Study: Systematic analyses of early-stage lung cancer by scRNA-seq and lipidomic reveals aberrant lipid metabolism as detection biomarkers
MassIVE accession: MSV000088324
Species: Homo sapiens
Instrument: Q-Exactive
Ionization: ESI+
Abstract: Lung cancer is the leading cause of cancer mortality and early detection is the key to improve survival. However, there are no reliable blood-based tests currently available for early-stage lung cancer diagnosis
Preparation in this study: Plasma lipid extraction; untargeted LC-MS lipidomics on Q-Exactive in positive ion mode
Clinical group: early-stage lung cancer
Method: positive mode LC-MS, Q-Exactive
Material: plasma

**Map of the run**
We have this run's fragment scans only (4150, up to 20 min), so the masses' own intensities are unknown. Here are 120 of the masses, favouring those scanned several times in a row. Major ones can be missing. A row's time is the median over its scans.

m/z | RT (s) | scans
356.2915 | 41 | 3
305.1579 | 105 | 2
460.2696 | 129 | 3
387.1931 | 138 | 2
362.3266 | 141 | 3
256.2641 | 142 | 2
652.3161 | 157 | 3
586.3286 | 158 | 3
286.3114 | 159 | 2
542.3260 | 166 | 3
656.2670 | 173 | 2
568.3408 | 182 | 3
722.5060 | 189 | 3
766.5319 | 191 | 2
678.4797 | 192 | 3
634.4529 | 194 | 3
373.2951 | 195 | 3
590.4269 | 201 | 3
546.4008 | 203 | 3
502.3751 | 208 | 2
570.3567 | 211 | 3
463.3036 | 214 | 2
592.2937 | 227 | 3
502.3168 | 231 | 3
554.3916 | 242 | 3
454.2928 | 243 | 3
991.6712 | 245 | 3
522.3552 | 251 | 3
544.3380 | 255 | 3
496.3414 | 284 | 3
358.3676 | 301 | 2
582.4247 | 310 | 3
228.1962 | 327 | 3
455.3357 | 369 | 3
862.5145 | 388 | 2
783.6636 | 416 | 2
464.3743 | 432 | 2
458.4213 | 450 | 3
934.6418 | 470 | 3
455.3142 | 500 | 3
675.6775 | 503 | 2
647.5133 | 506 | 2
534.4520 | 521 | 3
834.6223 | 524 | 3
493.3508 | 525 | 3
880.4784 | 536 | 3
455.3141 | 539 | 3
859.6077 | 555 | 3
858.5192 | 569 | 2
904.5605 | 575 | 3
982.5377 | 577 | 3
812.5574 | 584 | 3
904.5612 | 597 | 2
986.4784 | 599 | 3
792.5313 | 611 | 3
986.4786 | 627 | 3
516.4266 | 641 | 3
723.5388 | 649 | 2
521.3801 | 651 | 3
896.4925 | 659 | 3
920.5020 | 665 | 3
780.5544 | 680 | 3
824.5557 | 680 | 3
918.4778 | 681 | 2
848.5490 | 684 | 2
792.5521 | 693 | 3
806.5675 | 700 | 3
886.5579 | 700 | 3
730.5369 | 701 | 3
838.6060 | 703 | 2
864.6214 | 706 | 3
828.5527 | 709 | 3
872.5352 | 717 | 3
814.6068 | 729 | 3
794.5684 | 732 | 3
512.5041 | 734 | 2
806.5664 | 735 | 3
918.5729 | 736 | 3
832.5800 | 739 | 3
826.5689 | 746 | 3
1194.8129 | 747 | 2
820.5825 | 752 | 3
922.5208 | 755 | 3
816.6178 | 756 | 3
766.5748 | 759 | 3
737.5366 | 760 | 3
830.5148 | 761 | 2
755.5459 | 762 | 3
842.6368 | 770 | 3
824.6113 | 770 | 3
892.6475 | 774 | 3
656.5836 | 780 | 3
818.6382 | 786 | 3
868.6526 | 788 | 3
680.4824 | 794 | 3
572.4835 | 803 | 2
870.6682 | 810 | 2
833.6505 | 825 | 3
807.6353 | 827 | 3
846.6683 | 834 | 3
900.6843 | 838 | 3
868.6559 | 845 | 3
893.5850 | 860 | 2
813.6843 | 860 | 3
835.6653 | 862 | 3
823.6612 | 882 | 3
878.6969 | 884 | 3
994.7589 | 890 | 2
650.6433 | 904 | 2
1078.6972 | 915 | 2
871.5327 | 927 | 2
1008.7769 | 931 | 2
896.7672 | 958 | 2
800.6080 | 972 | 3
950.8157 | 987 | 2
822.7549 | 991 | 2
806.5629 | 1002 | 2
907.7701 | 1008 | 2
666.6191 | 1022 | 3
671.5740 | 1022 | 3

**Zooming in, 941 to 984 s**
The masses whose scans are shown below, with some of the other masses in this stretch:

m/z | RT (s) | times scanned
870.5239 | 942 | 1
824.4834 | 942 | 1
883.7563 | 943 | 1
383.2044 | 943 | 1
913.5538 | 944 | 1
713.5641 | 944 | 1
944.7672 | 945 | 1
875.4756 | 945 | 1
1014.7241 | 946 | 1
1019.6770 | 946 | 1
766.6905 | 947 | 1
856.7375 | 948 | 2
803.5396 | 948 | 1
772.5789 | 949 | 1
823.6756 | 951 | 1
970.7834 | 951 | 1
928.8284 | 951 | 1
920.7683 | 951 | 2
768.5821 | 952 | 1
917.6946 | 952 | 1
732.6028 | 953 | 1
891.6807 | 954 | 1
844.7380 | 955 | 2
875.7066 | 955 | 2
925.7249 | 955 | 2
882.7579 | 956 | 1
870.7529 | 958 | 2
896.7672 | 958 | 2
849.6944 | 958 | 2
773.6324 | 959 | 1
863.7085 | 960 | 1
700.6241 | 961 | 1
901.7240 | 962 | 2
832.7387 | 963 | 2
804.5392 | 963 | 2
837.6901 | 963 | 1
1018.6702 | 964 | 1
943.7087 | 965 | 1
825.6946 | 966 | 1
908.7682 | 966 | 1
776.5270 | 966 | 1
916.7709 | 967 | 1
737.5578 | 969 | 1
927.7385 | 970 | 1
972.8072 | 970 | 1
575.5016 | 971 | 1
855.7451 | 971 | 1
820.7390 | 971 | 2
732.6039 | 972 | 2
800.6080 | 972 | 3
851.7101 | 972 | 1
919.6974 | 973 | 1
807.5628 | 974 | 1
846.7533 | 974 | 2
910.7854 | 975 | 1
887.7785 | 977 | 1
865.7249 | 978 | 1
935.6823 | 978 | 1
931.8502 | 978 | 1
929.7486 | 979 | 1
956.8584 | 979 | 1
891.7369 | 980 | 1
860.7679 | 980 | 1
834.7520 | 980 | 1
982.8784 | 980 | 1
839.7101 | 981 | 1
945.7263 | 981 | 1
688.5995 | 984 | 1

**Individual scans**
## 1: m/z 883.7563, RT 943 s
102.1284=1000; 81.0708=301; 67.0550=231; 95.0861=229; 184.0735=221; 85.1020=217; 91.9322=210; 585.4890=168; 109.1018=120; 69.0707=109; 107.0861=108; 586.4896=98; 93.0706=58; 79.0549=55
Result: Ion formula probably C56H100NO6+. The selected precursor is its M+1 isotope peak. Confidence 0.62.

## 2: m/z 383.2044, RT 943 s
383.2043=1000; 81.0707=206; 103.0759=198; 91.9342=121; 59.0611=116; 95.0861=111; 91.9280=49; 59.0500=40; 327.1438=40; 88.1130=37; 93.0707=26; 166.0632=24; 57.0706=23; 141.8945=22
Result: [M+Na]+ of C18H32O7, probably Tributyl citrate, CCCCOC(=O)CC(O)(CC(=O)OCCCC)C(=O)OCCCC. A better scan would help confirm this. Confidence 0.73.
Annotated peaks: 57.0706 C4H9+ from *CCCC; 59.0500 C3H7O+; 81.0707 C6H9+; 93.0707 C7H9+; 95.0861 C7H11+; 103.0759 C5H11O2+ from *C(=O)OCCCC; 166.0632 C9H10O3+•; 327.1438 C14H24NaO7+ (loss of C4H8); 383.2043 C18H32NaO7+ (precursor)
Ranked candidates for C18H32O7 [M+Na]+: Tributyl citrate, CCCCOC(=O)CC(O)(CC(=O)OCCCC)C(=O)OCCCC, p=73%; other, p=27%

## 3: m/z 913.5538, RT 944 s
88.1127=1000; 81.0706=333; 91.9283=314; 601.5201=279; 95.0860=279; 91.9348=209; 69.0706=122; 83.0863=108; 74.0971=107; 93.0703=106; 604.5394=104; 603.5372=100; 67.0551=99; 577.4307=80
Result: Fragments with one fitting formula: 95.0860 C7H11+, 93.0703 C7H9+, 88.1127 C5H14N+, 83.0863 C6H11+, 81.0706 C6H9+, 74.0971 C4H12N+, 69.0706 C5H9+, 67.0551 C5H7+. No confident formula. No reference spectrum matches.

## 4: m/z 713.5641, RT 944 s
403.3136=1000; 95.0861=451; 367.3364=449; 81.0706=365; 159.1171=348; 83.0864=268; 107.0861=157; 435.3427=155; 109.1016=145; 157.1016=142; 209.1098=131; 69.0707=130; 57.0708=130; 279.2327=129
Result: Fragments with one fitting formula: 157.1016 C12H13+, 109.1016 C8H13+, 107.0861 C8H11+, 95.0861 C7H11+, 83.0864 C6H11+, 81.0706 C6H9+, 69.0707 C5H9+, 57.0708 C4H9+. Formula candidates: C45H78O4P+ 0.13. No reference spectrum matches.

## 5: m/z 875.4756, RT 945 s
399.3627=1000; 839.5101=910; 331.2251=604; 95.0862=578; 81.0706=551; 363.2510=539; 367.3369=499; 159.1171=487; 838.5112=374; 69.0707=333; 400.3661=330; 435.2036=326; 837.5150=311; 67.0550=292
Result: Fragments with one fitting formula: 95.0862 C7H11+, 81.0706 C6H9+, 69.0707 C5H9+, 67.0550 C5H7+. No confident formula. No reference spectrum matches.

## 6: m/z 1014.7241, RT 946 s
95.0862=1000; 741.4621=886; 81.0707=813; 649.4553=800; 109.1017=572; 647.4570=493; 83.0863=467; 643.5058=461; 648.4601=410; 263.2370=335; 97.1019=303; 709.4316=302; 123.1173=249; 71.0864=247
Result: Fragments with one fitting formula: 123.1173 C9H15+, 109.1017 C8H13+, 97.1019 C7H13+, 95.0862 C7H11+, 83.0863 C6H11+, 81.0707 C6H9+, 71.0864 C5H11+. No confident formula. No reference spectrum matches.

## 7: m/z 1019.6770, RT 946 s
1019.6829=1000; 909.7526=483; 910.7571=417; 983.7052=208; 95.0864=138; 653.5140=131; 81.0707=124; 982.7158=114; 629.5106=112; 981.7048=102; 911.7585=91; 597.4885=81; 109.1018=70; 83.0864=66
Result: Losses from the precursor: HCl to 983.7052. Fragments with one fitting formula: 109.1018 C8H13+, 95.0864 C7H11+, 83.0864 C6H11+, 81.0707 C6H9+. No confident formula. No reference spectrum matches.

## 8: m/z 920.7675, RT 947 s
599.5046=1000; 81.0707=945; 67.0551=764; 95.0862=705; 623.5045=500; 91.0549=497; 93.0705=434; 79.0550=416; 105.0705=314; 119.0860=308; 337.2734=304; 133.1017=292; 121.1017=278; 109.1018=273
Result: [M+NH4]+ of TG 56:8, C59H98O6 (rule-based lipid annotation). Only the total of carbons and double bonds is known.
Annotated peaks: 67.0551 C5H7+; 79.0550 C6H7+; 81.0707 C6H9+; 91.0549 C7H7+; 93.0705 C7H9+; 95.0862 C7H11+; 105.0705 C8H9+; 109.1018 C8H13+; 119.0860 C9H11+; 121.1017 C9H13+; 133.1017 C10H13+; 337.2734 C21H37O3+; 599.5046 C39H67O4+; 623.5045 C41H67O4+

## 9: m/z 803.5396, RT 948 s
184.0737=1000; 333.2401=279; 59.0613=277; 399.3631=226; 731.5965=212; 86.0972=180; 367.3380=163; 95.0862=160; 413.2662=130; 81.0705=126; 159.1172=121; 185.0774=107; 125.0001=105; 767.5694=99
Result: Ion formula probably C46H77NO8P+. The selected precursor is its M+1 isotope peak. Confidence 0.70.

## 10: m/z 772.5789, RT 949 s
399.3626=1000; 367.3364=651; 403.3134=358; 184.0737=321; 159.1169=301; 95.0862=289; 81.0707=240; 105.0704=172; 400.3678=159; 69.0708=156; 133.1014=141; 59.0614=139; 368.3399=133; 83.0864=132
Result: Fragments with one fitting formula: 133.1014 C10H13+, 105.0704 C8H9+, 95.0862 C7H11+, 83.0864 C6H11+, 81.0707 C6H9+, 69.0708 C5H9+, 59.0614 C2H7N2+. No confident formula. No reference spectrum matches.

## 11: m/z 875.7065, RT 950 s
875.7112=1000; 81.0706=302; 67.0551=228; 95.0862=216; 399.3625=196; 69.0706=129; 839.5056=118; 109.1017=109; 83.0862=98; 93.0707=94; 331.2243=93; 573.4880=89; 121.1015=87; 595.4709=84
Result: Ion formula probably C55H96NaO6+.
Annotated peaks: 67.0551 C5H7+; 69.0706 C5H9+; 81.0706 C6H9+; 83.0862 C6H11+; 93.0707 C7H9+; 95.0862 C7H11+; 109.1017 C8H13+; 121.1015 C9H13+; 331.2243 C19H32NaO3+; 875.7112 C55H96NaO6+ (precursor)

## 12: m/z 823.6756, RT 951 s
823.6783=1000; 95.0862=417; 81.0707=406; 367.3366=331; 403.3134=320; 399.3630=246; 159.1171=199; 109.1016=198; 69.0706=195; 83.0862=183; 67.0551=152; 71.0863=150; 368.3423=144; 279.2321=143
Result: Fragments with one fitting formula: 109.1016 C8H13+, 95.0862 C7H11+, 83.0862 C6H11+, 81.0707 C6H9+, 71.0863 C5H11+, 69.0706 C5H9+, 67.0551 C5H7+. No confident formula. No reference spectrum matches.

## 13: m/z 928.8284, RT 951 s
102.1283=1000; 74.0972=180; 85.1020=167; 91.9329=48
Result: Ion formula probably C59H110NO6+. A better scan would help confirm this. Confidence 0.70.
Annotated peaks: 85.1020 C6H13+

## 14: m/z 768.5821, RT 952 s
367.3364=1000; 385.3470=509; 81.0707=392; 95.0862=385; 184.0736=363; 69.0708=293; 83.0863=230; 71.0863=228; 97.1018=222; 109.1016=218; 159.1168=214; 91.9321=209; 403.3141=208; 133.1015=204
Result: Fragments with one fitting formula: 133.1015 C10H13+, 109.1016 C8H13+, 97.1018 C7H13+, 95.0862 C7H11+, 83.0863 C6H11+, 81.0707 C6H9+, 71.0863 C5H11+, 69.0708 C5H9+. No confident formula. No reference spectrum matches.

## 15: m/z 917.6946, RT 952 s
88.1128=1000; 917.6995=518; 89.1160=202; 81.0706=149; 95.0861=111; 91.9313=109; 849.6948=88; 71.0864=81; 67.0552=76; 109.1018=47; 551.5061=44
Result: Fragments with one fitting formula: 95.0861 C7H11+, 88.1128 C5H14N+, 81.0706 C6H9+, 71.0864 C5H11+, 67.0552 C5H7+. No confident formula. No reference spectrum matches.

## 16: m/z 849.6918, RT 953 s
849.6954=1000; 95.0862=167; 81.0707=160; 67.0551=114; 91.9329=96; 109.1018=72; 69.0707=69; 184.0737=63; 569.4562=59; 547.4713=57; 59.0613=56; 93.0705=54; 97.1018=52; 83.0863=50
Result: Fragments with one fitting formula: 109.1018 C8H13+, 97.1018 C7H13+, 95.0862 C7H11+, 93.0705 C7H9+, 83.0863 C6H11+, 81.0707 C6H9+, 69.0707 C5H9+, 67.0551 C5H7+, 59.0613 C2H7N2+. No confident formula. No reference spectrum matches.

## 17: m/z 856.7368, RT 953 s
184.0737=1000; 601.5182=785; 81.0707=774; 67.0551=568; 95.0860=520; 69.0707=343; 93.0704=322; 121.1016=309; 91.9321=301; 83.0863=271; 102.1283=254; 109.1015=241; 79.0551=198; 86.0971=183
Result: Fragments with one fitting formula: 121.1016 C9H13+, 109.1015 C8H13+, 102.1283 C6H16N+, 95.0860 C7H11+, 93.0704 C7H9+, 86.0971 C5H12N+, 83.0863 C6H11+, 81.0707 C6H9+, 79.0551 C6H7+, 69.0707 C5H9+, 67.0551 C5H7+. No confident formula. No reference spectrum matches.

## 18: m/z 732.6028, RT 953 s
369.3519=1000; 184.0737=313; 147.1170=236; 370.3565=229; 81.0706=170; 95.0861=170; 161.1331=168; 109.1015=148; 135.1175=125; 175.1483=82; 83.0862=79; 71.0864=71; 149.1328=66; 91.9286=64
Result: Fragments with one fitting formula: 161.1331 C12H17+, 149.1328 C11H17+, 135.1175 C10H15+, 109.1015 C8H13+, 95.0861 C7H11+, 83.0862 C6H11+, 81.0706 C6H9+, 71.0864 C5H11+. No confident formula. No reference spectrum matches.

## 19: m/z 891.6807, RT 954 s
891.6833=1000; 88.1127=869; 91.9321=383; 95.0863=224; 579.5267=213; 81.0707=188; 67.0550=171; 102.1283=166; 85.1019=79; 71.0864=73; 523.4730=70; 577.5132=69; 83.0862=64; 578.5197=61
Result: Ion formula probably C53H97KNaO6+. This ion alone may not settle the call.

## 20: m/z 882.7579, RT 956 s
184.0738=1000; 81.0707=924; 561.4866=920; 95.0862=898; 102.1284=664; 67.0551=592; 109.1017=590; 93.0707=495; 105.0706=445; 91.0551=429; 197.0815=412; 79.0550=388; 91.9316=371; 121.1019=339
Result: Fragments with one fitting formula: 121.1019 C9H13+, 109.1017 C8H13+, 105.0706 C8H9+, 102.1284 C6H16N+, 95.0862 C7H11+, 93.0707 C7H9+, 91.0551 C7H7+, 81.0707 C6H9+, 79.0550 C6H7+, 67.0551 C5H7+. Commonly read as 91.0551 (benzyl or tropylium), though other structures fit. No confident formula. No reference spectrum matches.

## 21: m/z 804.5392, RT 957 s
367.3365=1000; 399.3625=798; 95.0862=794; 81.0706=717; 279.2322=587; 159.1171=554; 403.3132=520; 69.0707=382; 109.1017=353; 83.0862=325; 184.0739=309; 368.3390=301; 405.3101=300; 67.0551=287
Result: Fragments with one fitting formula: 109.1017 C8H13+, 95.0862 C7H11+, 83.0862 C6H11+, 81.0706 C6H9+, 69.0707 C5H9+, 67.0551 C5H7+. No confident formula. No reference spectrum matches.

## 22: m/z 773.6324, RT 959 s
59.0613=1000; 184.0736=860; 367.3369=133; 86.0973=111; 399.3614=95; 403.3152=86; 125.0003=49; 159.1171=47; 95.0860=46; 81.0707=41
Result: Fragments with one fitting formula: 86.0973 C5H12N+, 59.0613 C2H7N2+. No confident formula. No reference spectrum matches.

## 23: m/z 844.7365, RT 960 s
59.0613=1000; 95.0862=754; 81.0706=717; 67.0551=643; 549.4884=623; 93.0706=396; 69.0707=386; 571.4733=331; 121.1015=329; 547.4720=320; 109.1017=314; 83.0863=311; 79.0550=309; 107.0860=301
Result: Lipid: TG 50:4 (C53H94O6, [M+NH4]+). Only the total of carbons and double bonds is known.
Annotated peaks: 67.0551 C5H7+; 69.0707 C5H9+; 79.0550 C6H7+; 81.0706 C6H9+; 83.0863 C6H11+; 93.0706 C7H9+; 95.0862 C7H11+; 107.0860 C8H11+; 109.1017 C8H13+; 121.1015 C9H13+; 547.4720 C35H63O4+; 549.4884 C35H65O4+; 571.4733 C37H63O4+

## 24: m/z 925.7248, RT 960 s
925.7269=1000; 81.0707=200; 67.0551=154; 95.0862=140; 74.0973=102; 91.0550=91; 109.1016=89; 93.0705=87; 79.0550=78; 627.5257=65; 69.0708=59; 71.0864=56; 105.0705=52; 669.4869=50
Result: This mass peaks at the same time as that of scan 8, and together they fit one molecule, C59H98O6, as [M+NH4]+ there and [M+Na]+ here. So this ion is probably C59H98NaO6+.
Annotated peaks: 67.0551 C5H7+; 69.0708 C5H9+; 71.0864 C5H11+; 79.0550 C6H7+; 81.0707 C6H9+; 91.0550 C7H7+; 93.0705 C7H9+; 95.0862 C7H11+; 105.0705 C8H9+; 109.1016 C8H13+; 669.4869 C43H66NaO4+; 925.7269 C59H98NaO6+ (precursor)

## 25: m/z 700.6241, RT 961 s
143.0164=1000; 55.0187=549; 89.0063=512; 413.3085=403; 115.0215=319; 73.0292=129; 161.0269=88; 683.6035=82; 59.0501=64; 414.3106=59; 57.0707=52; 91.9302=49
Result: Ion formula probably C42H86NO4S+. Confidence 0.58.
Annotated peaks: 55.0187 C3H3O+; 57.0707 C4H9+; 59.0501 C3H7O+; 73.0292 C3H5O2+; 89.0063 C3H5OS+; 115.0215 C5H7OS+; 143.0164 C6H7O2S+; 161.0269 C6H9O3S+; 683.6035 C42H83O4S+ (loss of NH3)
Ranked candidates for C42H82O4S [M+NH4]+: CC(C)CCCCCCCCCCCCCCCOC(=O)CCSCCC(=O)OCCCCCCCCCCCCCCCC(C)C, p=20%; octadecyl 3-(3-octadecoxy-3-oxopropyl)sulfanylpropanoate, CCCCCCCCCCCCCCCCCCOC(=O)CCSCCC(=O)OCCCCCCCCCCCCCCCCCC, p=11%; CCCCCCCCC(CCCCCCCC)COC(=O)CCSCCC(=O)OCC(CCCCCCCC)CCCCCCCC, p=7%; other, p=62%

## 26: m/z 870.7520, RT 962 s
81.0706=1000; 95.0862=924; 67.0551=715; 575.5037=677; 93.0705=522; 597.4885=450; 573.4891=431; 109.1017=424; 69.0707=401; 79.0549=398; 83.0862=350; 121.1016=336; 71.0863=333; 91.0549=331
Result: [M+NH4]+ of TG 52:5, C55H96O6 (rule-based lipid annotation).
Annotated peaks: 67.0551 C5H7+; 69.0707 C5H9+; 71.0863 C5H11+; 79.0549 C6H7+; 81.0706 C6H9+; 83.0862 C6H11+; 91.0549 C7H7+; 93.0705 C7H9+; 95.0862 C7H11+; 109.1017 C8H13+; 121.1016 C9H13+; 573.4891 C37H65O4+; 575.5037 C37H67O4+; 597.4885 C39H65O4+

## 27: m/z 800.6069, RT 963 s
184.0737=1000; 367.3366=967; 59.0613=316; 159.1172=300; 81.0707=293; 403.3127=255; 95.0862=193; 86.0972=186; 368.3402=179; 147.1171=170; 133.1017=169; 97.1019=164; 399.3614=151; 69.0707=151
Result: Fragments with one fitting formula: 159.1172 C12H15+, 133.1017 C10H13+, 97.1019 C7H13+, 95.0862 C7H11+, 86.0972 C5H12N+, 81.0707 C6H9+, 69.0707 C5H9+, 59.0613 C2H7N2+. No confident formula. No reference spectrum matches.

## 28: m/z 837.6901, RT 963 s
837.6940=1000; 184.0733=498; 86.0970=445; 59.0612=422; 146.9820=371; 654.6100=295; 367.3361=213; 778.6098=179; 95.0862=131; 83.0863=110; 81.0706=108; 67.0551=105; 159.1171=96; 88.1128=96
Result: Fragments with one fitting formula: 95.0862 C7H11+, 88.1128 C5H14N+, 86.0970 C5H12N+, 83.0863 C6H11+, 81.0706 C6H9+, 67.0551 C5H7+, 59.0612 C2H7N2+. No confident formula. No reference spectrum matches.

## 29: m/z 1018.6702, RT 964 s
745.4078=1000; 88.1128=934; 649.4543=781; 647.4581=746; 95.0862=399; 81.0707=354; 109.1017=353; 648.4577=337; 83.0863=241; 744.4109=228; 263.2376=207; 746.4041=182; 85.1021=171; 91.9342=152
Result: Fragments with one fitting formula: 109.1017 C8H13+, 95.0862 C7H11+, 88.1128 C5H14N+, 85.1021 C6H13+, 83.0863 C6H11+, 81.0707 C6H9+. No confident formula. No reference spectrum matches.

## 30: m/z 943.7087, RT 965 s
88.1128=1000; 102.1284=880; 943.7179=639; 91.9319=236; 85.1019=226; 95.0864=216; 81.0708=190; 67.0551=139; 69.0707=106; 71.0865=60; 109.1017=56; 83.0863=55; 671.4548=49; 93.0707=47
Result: The ion is C59H100KO6+. This ion alone may not settle the call. Much of the strong signal is not assigned to this ion.

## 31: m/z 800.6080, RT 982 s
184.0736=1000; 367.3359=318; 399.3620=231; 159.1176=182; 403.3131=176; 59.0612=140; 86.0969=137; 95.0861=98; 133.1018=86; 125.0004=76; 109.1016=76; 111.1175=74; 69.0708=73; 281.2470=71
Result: Fragments with one fitting formula: 159.1176 C12H15+, 133.1018 C10H13+, 111.1175 C8H15+, 109.1016 C8H13+, 95.0861 C7H11+, 86.0969 C5H12N+, 69.0708 C5H9+, 59.0612 C2H7N2+. No confident formula. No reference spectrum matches.

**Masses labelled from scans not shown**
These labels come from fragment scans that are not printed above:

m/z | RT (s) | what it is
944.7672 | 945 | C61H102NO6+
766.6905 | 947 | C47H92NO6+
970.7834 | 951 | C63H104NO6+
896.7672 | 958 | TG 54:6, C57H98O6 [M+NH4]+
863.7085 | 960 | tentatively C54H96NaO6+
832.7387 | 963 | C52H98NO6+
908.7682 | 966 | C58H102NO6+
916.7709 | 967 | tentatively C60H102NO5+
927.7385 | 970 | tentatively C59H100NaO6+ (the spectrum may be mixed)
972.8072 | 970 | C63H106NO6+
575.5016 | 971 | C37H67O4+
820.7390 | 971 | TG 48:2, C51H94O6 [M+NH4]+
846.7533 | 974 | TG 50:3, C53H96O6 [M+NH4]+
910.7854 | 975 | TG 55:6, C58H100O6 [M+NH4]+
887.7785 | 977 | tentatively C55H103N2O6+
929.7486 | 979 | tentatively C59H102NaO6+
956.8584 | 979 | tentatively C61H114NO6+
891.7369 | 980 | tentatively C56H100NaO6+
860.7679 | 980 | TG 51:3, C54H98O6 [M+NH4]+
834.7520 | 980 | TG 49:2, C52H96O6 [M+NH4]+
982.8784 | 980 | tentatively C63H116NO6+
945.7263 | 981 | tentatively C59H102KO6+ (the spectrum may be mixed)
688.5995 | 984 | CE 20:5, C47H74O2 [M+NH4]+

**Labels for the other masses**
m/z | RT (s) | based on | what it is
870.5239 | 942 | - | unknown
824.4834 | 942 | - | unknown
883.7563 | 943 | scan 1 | perhaps an isotope peak of C56H100NO6+
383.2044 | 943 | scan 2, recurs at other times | likely Tributyl citrate, C18H32O7 [M+Na]+, usually a lab contaminant (perhaps background, or a peak's tail)
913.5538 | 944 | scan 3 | unknown
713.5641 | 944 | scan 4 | unknown
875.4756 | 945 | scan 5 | unknown
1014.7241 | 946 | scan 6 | unknown
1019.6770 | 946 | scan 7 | unknown
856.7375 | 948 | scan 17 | unknown
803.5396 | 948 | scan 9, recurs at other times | perhaps an isotope peak of C46H77NO8P+ (perhaps background, or a peak's tail)
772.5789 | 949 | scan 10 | unknown
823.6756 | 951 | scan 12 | unknown
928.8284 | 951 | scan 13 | tentatively C59H110NO6+
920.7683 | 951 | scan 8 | TG 56:8, C59H98O6 [M+NH4]+
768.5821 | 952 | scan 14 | unknown
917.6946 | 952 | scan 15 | unknown
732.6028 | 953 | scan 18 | unknown
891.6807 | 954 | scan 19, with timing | tentatively C53H97KNaO6+, though it may just be [M+K]+ of the molecule that gives 870.7529 (TG 52:5)
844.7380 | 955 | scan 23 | TG 50:4, C53H94O6 [M+NH4]+
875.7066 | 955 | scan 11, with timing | probably [M+Na]+ of the molecule that gives 870.7529 (TG 52:5)
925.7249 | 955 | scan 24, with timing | probably [M+Na]+ of the molecule that gives 920.7683 (TG 56:8)
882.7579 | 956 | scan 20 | unknown
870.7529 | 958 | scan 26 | TG 52:5, C55H96O6 [M+NH4]+
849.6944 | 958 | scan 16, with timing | probably [M+Na]+ of the molecule that gives 844.7380 (TG 50:4)
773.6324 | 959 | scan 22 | unknown
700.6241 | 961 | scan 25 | tentatively C42H86NO4S+
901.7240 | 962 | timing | probably [M+Na]+ of the molecule that gives 896.7672 (TG 54:6)
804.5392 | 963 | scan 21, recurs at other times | unknown (perhaps background, or a peak's tail)
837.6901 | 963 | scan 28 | unknown
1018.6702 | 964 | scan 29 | unknown
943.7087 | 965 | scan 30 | probably C59H100KO6+ (the spectrum may be mixed)
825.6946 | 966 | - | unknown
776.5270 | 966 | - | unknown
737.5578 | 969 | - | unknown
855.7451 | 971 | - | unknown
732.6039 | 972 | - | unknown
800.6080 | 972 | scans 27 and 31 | unknown
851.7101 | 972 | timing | probably [M+Na]+ of the molecule that gives 846.7533 (TG 50:3)
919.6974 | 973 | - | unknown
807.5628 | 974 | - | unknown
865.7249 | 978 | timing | probably [M+Na]+ of the molecule that gives 860.7679 (TG 51:3)
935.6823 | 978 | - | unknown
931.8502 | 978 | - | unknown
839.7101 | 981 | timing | probably [M+Na]+ of the molecule that gives 834.7520 (TG 49:2)

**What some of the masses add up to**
- At 951 s, 2 masses probably come from one molecule, TG 56:8 (C59H98O6): 920.7683 [M+NH4]+ and 925.7249 [M+Na]+.
- At 955 s, 2 masses probably come from one molecule, TG 50:4 (C53H94O6): 844.7380 [M+NH4]+ and 849.6944 [M+Na]+.
- At 958 s, 2 masses probably come from one molecule, TG 52:5 (C55H96O6): 870.7529 [M+NH4]+ and 875.7066 [M+Na]+.
- At 958 s, 2 masses probably come from one molecule, TG 54:6 (C57H98O6): 896.7672 [M+NH4]+ and 901.7240 [M+Na]+.
- At 974 s, 2 masses probably come from one molecule, TG 50:3 (C53H96O6): 846.7533 [M+NH4]+ and 851.7101 [M+Na]+.
- At 980 s, 2 masses probably come from one molecule, TG 51:3 (C54H98O6): 860.7679 [M+NH4]+ and 865.7249 [M+Na]+.
- At 980 s, 2 masses probably come from one molecule, TG 49:2 (C52H96O6): 834.7520 [M+NH4]+ and 839.7101 [M+Na]+.